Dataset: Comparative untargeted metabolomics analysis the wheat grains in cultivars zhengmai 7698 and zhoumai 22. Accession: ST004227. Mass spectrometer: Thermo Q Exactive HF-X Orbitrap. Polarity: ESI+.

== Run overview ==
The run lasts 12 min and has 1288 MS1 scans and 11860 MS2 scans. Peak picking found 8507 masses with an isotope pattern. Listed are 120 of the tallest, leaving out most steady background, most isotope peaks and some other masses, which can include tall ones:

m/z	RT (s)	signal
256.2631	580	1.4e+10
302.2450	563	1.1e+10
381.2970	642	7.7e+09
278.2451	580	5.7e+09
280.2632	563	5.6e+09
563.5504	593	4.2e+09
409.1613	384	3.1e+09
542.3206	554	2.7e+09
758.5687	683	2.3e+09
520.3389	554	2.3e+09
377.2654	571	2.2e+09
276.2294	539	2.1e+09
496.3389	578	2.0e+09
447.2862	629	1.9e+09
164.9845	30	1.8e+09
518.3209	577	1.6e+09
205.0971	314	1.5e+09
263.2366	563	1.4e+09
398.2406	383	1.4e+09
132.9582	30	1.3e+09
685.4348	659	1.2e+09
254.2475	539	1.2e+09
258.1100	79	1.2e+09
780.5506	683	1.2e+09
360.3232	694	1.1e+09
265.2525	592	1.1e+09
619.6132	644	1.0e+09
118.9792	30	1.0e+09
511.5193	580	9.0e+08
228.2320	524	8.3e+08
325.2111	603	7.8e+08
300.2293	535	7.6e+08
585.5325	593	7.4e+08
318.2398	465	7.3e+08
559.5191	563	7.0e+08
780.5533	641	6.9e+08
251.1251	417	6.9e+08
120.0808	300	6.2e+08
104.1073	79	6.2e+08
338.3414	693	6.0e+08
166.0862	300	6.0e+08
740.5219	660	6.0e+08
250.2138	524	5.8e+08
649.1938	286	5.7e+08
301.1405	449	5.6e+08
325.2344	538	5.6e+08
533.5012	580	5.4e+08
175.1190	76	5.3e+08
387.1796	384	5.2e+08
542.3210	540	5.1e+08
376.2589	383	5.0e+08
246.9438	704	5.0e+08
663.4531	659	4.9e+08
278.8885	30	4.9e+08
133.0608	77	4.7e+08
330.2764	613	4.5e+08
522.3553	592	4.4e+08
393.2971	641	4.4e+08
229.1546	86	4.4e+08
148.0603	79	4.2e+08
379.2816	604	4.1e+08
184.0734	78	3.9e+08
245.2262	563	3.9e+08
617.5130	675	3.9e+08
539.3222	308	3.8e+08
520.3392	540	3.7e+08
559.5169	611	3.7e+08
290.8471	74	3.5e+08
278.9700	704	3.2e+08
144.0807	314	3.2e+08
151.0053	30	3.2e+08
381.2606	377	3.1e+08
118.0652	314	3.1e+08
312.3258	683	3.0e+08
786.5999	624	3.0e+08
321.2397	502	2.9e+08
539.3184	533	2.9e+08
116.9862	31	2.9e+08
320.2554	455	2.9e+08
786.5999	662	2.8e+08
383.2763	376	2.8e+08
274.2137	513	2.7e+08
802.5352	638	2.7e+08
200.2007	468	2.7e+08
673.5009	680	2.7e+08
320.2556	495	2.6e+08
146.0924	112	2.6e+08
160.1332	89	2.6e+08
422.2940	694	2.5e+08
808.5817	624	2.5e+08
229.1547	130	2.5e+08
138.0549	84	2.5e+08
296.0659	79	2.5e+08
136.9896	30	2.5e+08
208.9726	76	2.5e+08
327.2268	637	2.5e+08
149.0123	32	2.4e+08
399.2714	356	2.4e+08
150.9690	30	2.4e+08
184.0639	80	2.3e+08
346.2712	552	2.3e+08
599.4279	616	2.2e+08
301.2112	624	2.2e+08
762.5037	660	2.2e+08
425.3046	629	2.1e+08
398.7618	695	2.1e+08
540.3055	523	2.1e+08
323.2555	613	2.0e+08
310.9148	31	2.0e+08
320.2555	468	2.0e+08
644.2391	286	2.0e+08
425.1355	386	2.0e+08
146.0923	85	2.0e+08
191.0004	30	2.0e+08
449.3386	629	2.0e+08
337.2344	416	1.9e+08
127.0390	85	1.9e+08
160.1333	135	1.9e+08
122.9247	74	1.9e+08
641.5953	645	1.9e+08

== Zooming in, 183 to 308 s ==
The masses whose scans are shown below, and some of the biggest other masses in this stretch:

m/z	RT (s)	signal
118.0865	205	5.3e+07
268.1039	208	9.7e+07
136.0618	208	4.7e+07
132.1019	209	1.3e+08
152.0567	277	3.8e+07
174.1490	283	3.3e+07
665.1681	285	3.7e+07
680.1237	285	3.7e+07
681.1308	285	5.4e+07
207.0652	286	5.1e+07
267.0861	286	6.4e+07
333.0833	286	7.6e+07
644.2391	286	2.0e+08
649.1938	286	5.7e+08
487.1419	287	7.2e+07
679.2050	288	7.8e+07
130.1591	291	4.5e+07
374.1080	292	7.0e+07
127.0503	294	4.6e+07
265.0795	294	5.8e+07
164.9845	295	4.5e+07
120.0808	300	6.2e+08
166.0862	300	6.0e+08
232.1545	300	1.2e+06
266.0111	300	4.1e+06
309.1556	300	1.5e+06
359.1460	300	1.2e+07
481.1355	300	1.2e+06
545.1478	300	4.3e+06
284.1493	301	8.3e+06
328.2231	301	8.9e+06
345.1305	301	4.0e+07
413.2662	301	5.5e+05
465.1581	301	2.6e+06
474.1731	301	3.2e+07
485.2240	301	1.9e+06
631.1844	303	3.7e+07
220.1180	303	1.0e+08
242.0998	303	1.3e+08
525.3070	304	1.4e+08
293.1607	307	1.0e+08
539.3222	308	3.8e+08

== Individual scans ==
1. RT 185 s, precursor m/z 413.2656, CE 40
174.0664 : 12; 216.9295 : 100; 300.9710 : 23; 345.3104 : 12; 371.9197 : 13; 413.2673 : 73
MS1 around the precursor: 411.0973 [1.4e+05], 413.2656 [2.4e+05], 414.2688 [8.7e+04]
Ion formula probably C24H38NaO4+. Much of the strong signal is not assigned to this ion.

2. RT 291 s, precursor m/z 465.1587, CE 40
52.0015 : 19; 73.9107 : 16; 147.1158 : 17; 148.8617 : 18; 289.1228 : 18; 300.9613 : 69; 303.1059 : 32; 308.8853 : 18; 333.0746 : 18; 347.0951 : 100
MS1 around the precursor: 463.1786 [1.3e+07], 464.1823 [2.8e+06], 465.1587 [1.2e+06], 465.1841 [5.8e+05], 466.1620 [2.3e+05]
Ion formula probably C17H30NaO13+.

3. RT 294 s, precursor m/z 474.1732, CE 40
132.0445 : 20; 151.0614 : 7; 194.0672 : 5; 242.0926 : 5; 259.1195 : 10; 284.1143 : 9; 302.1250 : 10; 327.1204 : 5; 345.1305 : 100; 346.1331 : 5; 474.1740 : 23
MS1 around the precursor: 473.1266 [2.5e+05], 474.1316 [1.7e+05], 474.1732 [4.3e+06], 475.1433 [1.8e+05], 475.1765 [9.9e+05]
[M+H]+ of C20H23N7O7, probably Folinic acid, Nc1nc(=O)c2c([nH]1)NCC(CNc1ccc(C(=O)NC(CCC(=O)O)C(=O)O)cc1)N2C=O.
Structure candidates for C20H23N7O7 [M+H]+, most likely first: 0.71 Folinic acid, Nc1nc(=O)c2c([nH]1)NCC(CNc1ccc(C(=O)NC(CCC(=O)O)C(=O)O)cc1)N2C=O | 0.29 not listed
Annotated peaks: 474.1740 = C20H24N7O7+ (precursor) | 345.1305 = C15H17N6O4+ | 242.0926 = C13H12N3O2+ | 132.0445 = C8H6NO+

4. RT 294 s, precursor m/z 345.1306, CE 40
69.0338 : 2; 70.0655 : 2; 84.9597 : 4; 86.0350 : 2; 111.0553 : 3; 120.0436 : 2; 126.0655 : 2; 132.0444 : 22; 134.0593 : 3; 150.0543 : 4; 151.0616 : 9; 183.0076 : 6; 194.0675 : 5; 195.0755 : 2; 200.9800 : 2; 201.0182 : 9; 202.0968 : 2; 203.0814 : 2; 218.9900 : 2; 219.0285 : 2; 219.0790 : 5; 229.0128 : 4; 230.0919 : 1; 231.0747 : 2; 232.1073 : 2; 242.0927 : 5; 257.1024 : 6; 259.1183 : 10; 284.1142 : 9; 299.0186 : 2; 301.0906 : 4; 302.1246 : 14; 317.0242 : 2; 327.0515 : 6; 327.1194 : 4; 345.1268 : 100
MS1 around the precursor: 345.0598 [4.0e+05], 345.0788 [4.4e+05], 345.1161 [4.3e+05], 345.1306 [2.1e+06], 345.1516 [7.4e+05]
Comes out with scan 3, which has this ion among its fragments, so it may be a piece formed before the scan. Without that clue: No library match. No formula scored well. Neutral losses: HNCO to 302.1246. Small ions: 111.0553 C5H7N2O+, 70.0655 C4H8N+, 69.0338 C4H5O+. The spectrum may be mixed.

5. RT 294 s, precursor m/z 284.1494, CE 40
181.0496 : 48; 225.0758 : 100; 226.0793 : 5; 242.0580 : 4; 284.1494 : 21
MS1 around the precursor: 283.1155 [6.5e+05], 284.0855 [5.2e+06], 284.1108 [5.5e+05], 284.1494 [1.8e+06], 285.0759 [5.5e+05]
Likely formula C14H22NO5 ([M]+, ion C14H22NO5+). Class: Benzene and substituted derivatives.
Structure candidates for C14H22NO5 [M]+, most likely first: 0.15 COc1cc(C(=O)OCC[N+](C)(C)C)cc(OC)c1O (in silico) | 0.85 not listed
Annotated peaks: 284.1494 = C14H22NO5+ (precursor) | 225.0758 = C11H13O5+ (C3H9N lost) | 181.0496 = C9H9O4+

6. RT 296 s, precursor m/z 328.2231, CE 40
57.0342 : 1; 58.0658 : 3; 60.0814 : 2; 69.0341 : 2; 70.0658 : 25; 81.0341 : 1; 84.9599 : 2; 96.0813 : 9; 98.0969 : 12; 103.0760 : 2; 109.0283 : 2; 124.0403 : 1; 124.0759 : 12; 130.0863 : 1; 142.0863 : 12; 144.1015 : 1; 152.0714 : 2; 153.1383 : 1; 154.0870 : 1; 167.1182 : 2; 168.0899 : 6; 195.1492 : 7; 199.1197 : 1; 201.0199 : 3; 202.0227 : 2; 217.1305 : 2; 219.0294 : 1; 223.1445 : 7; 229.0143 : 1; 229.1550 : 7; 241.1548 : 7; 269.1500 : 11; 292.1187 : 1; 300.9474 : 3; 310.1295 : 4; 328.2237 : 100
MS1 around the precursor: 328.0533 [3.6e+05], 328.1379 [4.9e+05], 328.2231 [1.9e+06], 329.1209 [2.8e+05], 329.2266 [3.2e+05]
Ion formula probably C16H30N3O4+. The call may need more than this one scan.
Structure candidates for C16H29N3O4 [M+H]+, most likely first: 0.06 Ile-Val-Pro, CCC(C)C(N)C(=O)NC(C(=O)N1CCCC1C(=O)O)C(C)C | 0.05 Ile-Pro-Val, CCC(C)C(N)C(=O)N1CCCC1C(=O)NC(C(=O)O)C(C)C | 0.89 not listed
Annotated peaks: 328.2237 = C16H30N3O4+ (precursor) | 269.1500 = C13H21N2O4+ (C3H9N lost) | 241.1548 = C12H21N2O3+ (C4H9NO lost) | 229.1550 = C11H21N2O3+ (C5H9NO lost) | 223.1445 = C12H19N2O2+ | 195.1492 = C11H19N2O+ | 168.0899 = C8H12N2O2+• | 167.1182 = C9H15N2O+ | 154.0870 = C8H12NO2+ | 153.1383 = C9H17N2+ | 152.0714 = C8H10NO2+ | 144.1015 = C7H14NO2+ | 142.0863 = C7H12NO2+ | 130.0863 = C6H12NO2+ | 124.0759 = C7H10NO+ | 124.0403 = C6H6NO2+ | 109.0283 = C6H5O2+ | 103.0760 = C5H11O2+ | 98.0969 = C6H12N+ | 96.0813 = C6H10N+ | 81.0341 = C5H5O+ | 70.0658 = C4H8N+ | 69.0341 = C4H5O+ | 60.0814 = C3H10N+ | 58.0658 = C3H8N+ | 57.0342 = C3H5O+

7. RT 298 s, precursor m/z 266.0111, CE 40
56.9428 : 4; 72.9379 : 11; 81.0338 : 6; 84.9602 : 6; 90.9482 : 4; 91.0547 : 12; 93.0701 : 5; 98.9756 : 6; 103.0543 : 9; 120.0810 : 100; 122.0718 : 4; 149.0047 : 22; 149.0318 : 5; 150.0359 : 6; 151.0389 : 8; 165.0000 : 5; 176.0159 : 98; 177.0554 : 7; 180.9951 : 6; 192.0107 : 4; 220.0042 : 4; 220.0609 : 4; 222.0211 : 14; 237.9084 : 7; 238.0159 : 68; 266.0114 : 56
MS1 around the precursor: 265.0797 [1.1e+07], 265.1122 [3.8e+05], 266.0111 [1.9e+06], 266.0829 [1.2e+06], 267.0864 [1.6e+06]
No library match. No formula scored well. Neutral losses: CO to 238.0159, CO2 to 222.0211. Small ions: 103.0543 C8H7+, 91.0547 C7H7+, 81.0338 C5H5O+.

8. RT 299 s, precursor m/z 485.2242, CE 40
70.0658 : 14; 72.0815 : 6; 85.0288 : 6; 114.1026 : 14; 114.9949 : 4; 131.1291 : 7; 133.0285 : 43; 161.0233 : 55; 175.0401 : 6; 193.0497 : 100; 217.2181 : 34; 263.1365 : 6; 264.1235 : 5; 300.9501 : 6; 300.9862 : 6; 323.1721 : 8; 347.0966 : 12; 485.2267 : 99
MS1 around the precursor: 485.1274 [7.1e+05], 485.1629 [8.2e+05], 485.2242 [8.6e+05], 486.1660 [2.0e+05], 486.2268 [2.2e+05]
Likely formula C21H32N4O9 ([M+H]+, ion C21H33N4O9+). The spectrum may be mixed.
Annotated peaks: 485.2267 = C21H33N4O9+ (precursor) | 347.0966 = C12H17N3O9+• | 323.1721 = C15H23N4O4+ | 264.1235 = C14H18NO4+ | 263.1365 = C9H19N4O5+ | 193.0497 = C10H9O4+ | 175.0401 = C10H7O3+ | 161.0233 = C9H5O3+ | 133.0285 = C8H5O2+ | 131.1291 = C5H15N4+ | 114.1026 = C5H12N3+ | 85.0288 = C4H5O2+ | 72.0815 = C4H10N+ | 70.0658 = C4H8N+

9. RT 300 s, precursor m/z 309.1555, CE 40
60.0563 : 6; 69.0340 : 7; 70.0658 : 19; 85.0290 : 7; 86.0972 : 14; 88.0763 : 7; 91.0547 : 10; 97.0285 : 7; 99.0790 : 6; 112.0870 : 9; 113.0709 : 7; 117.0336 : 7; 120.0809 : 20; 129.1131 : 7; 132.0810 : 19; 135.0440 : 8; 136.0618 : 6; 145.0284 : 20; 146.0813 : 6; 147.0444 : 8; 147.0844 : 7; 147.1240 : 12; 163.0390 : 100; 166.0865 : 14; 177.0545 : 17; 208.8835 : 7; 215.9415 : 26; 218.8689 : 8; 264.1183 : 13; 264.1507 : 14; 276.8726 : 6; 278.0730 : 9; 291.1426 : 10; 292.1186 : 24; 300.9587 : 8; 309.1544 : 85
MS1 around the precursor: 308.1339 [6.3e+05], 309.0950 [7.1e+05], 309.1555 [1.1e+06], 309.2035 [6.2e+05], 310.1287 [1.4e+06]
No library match. Ranked ion formulas (unconfirmed): C14H21N4O4+ 0.82. If right, neutral C14H20N4O4, [M+H]+. Assuming C14H21N4O4+: fragment formulas: 177.0545 C10H9O3+, 166.0865 C9H12NO2+, 163.0390 C9H7O3+, 147.1240 C5H15N4O+, 147.0444 C9H7O2+, 146.0813 C6H12NO3+, 145.0284 C9H5O2+, 135.0440 C8H7O2+, 132.0810 C9H10N+, 129.1131 C5H13N4+, 120.0809 C8H10N+, 117.0336 C8H5O+, 113.0709 C5H9N2O+, 112.0870 C5H10N3+, 97.0285 C5H5O2+, 91.0547 C7H7+, 88.0763 C4H10NO+, 86.0972 C5H12N+, 85.0290 C4H5O2+, 70.0658 C4H8N+, 69.0340 C4H5O+. The spectrum may be mixed.

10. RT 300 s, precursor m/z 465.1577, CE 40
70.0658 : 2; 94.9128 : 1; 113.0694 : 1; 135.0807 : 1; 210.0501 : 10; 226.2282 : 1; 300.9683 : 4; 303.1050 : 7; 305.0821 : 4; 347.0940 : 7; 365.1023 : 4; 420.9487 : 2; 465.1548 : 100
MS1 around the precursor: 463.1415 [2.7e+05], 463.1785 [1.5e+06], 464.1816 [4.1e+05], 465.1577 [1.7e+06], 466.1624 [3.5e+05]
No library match. No formula scored well. Neutral losses: C6H10O5 to 303.1050. Small ions: 135.0807 C9H11O+, 70.0658 C4H8N+.

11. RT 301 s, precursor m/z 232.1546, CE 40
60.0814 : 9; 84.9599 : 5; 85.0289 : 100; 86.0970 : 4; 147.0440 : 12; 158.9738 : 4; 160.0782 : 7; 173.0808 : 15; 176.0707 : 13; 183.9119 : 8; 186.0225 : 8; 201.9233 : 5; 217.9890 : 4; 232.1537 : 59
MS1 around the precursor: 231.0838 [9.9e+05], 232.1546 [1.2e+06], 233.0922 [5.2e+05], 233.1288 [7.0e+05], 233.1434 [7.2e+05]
acylcarnitine; CAR 4:0; C11H21NO4; [M+H]+.
Annotated peaks: 232.1537 = C11H22NO4+ (precursor) | 173.0808 = C8H13O4+ (C3H9N lost) | 86.0970 = C5H12N+ | 85.0289 = C4H5O2+ | 60.0814 = C3H10N+

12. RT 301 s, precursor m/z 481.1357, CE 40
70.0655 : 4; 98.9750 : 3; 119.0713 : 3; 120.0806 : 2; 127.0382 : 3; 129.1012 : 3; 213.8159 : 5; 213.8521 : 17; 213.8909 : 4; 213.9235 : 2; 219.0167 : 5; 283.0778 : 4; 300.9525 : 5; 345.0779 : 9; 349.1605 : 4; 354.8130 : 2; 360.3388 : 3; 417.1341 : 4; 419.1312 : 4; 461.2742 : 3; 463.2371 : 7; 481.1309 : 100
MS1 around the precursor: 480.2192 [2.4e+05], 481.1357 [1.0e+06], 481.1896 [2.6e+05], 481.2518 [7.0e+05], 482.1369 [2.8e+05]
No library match. No formula scored well. Small ions: 120.0806 C8H10N+, 119.0713 C5H11O3+, 70.0655 C4H8N+.

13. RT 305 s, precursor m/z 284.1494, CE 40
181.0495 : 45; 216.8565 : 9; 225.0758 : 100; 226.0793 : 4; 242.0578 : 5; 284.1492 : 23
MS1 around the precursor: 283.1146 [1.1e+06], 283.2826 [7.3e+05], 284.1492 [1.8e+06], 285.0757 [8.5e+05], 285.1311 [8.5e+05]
Likely formula C14H22NO5 ([M]+, ion C14H22NO5+). Class: Benzene and substituted derivatives.
Structure candidates for C14H22NO5 [M]+, most likely first: 0.15 COc1cc(C(=O)OCC[N+](C)(C)C)cc(OC)c1O (in silico) | 0.85 not listed
Annotated peaks: 284.1492 = C14H22NO5+ (precursor) | 225.0758 = C11H13O5+ (C3H9N lost) | 181.0495 = C9H9O4+

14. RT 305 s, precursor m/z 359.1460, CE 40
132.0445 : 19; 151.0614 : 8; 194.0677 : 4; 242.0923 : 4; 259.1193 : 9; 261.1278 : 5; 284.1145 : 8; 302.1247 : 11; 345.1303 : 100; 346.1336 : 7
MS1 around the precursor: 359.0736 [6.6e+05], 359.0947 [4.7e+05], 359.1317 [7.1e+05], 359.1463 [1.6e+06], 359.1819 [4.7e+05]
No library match. Ranked ion formulas (unconfirmed): C16H27N2O3S2+ 0.14. The spectrum may be mixed.

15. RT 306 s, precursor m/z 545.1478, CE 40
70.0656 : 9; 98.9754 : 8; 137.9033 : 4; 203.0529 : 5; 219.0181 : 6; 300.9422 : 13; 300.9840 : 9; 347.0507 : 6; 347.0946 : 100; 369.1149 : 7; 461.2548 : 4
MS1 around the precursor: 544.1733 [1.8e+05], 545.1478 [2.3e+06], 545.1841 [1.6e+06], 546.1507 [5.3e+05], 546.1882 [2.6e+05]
Likely formula C21H30O15 ([M+Na]+, ion C21H30NaO15+). Class: Tannins.
Annotated peaks: 369.1149 = C15H22NaO9+ | 347.0946 = C12H20NaO10+ | 203.0529 = C6H12NaO6+

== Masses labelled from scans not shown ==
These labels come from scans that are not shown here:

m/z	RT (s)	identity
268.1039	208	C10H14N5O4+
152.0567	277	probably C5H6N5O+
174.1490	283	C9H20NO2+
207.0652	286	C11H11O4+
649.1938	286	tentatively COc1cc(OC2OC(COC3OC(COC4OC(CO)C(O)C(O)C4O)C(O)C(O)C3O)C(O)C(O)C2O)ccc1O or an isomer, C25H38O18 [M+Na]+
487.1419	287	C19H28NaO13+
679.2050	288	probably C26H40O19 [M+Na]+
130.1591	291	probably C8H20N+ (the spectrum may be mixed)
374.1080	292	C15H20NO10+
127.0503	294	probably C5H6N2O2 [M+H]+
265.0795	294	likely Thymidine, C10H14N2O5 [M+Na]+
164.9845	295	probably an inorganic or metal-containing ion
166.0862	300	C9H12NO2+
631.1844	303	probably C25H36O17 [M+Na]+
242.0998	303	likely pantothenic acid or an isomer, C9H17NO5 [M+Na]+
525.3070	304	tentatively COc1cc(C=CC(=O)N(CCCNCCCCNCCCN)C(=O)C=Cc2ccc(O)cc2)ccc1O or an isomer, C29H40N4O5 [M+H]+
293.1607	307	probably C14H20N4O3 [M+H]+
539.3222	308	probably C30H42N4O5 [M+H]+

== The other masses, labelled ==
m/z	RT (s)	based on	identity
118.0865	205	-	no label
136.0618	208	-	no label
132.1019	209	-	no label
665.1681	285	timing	probably [M+K]+ of the molecule that gives 649.1938 (C25H38O18)
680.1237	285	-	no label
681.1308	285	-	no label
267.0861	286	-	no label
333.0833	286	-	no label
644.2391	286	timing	probably [M+NH4]+ of the molecule that gives 649.1938 (C25H38O18)
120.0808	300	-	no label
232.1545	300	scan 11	CAR 4:0, C11H21NO4 [M+H]+
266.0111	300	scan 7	no label
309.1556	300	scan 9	no label
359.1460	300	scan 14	no label
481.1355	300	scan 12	no label
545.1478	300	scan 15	probably C21H30O15 [M+Na]+
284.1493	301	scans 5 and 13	probably C14H22NO5 [M]+
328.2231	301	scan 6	tentatively C16H30N3O4+
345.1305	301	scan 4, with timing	probably an in-source fragment of the molecule that gives 474.1731 (likely Folinic acid)
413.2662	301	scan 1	tentatively C24H38NaO4+ (the spectrum may be mixed)
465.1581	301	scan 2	tentatively C17H30NaO13+
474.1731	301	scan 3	likely Folinic acid, C20H23N7O7 [M+H]+
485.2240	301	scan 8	probably C21H32N4O9 [M+H]+ (the spectrum may be mixed)
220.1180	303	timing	probably [M+H]+ of the molecule that gives 242.0998 (likely pantothenic acid or an isomer)

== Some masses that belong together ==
- At 286 s, 3 masses probably come from one molecule, tentatively COc1cc(OC2OC(COC3OC(COC4OC(CO)C(O)C(O)C4O)C(O)C(O)C3O)C(O)C(O)C2O)ccc1O or an isomer (C25H38O18): 649.1938 [M+Na]+, 644.2391 [M+NH4]+ and 665.1681 [M+K]+.
- At 301 s, 2 masses probably come from one molecule, likely Folinic acid (C20H23N7O7): 474.1731 [M+H]+ and 345.1305 fragment.
- At 303 s, 2 masses probably come from one molecule, likely pantothenic acid or an isomer (C9H17NO5): 242.0998 [M+Na]+ and 220.1180 [M+H]+.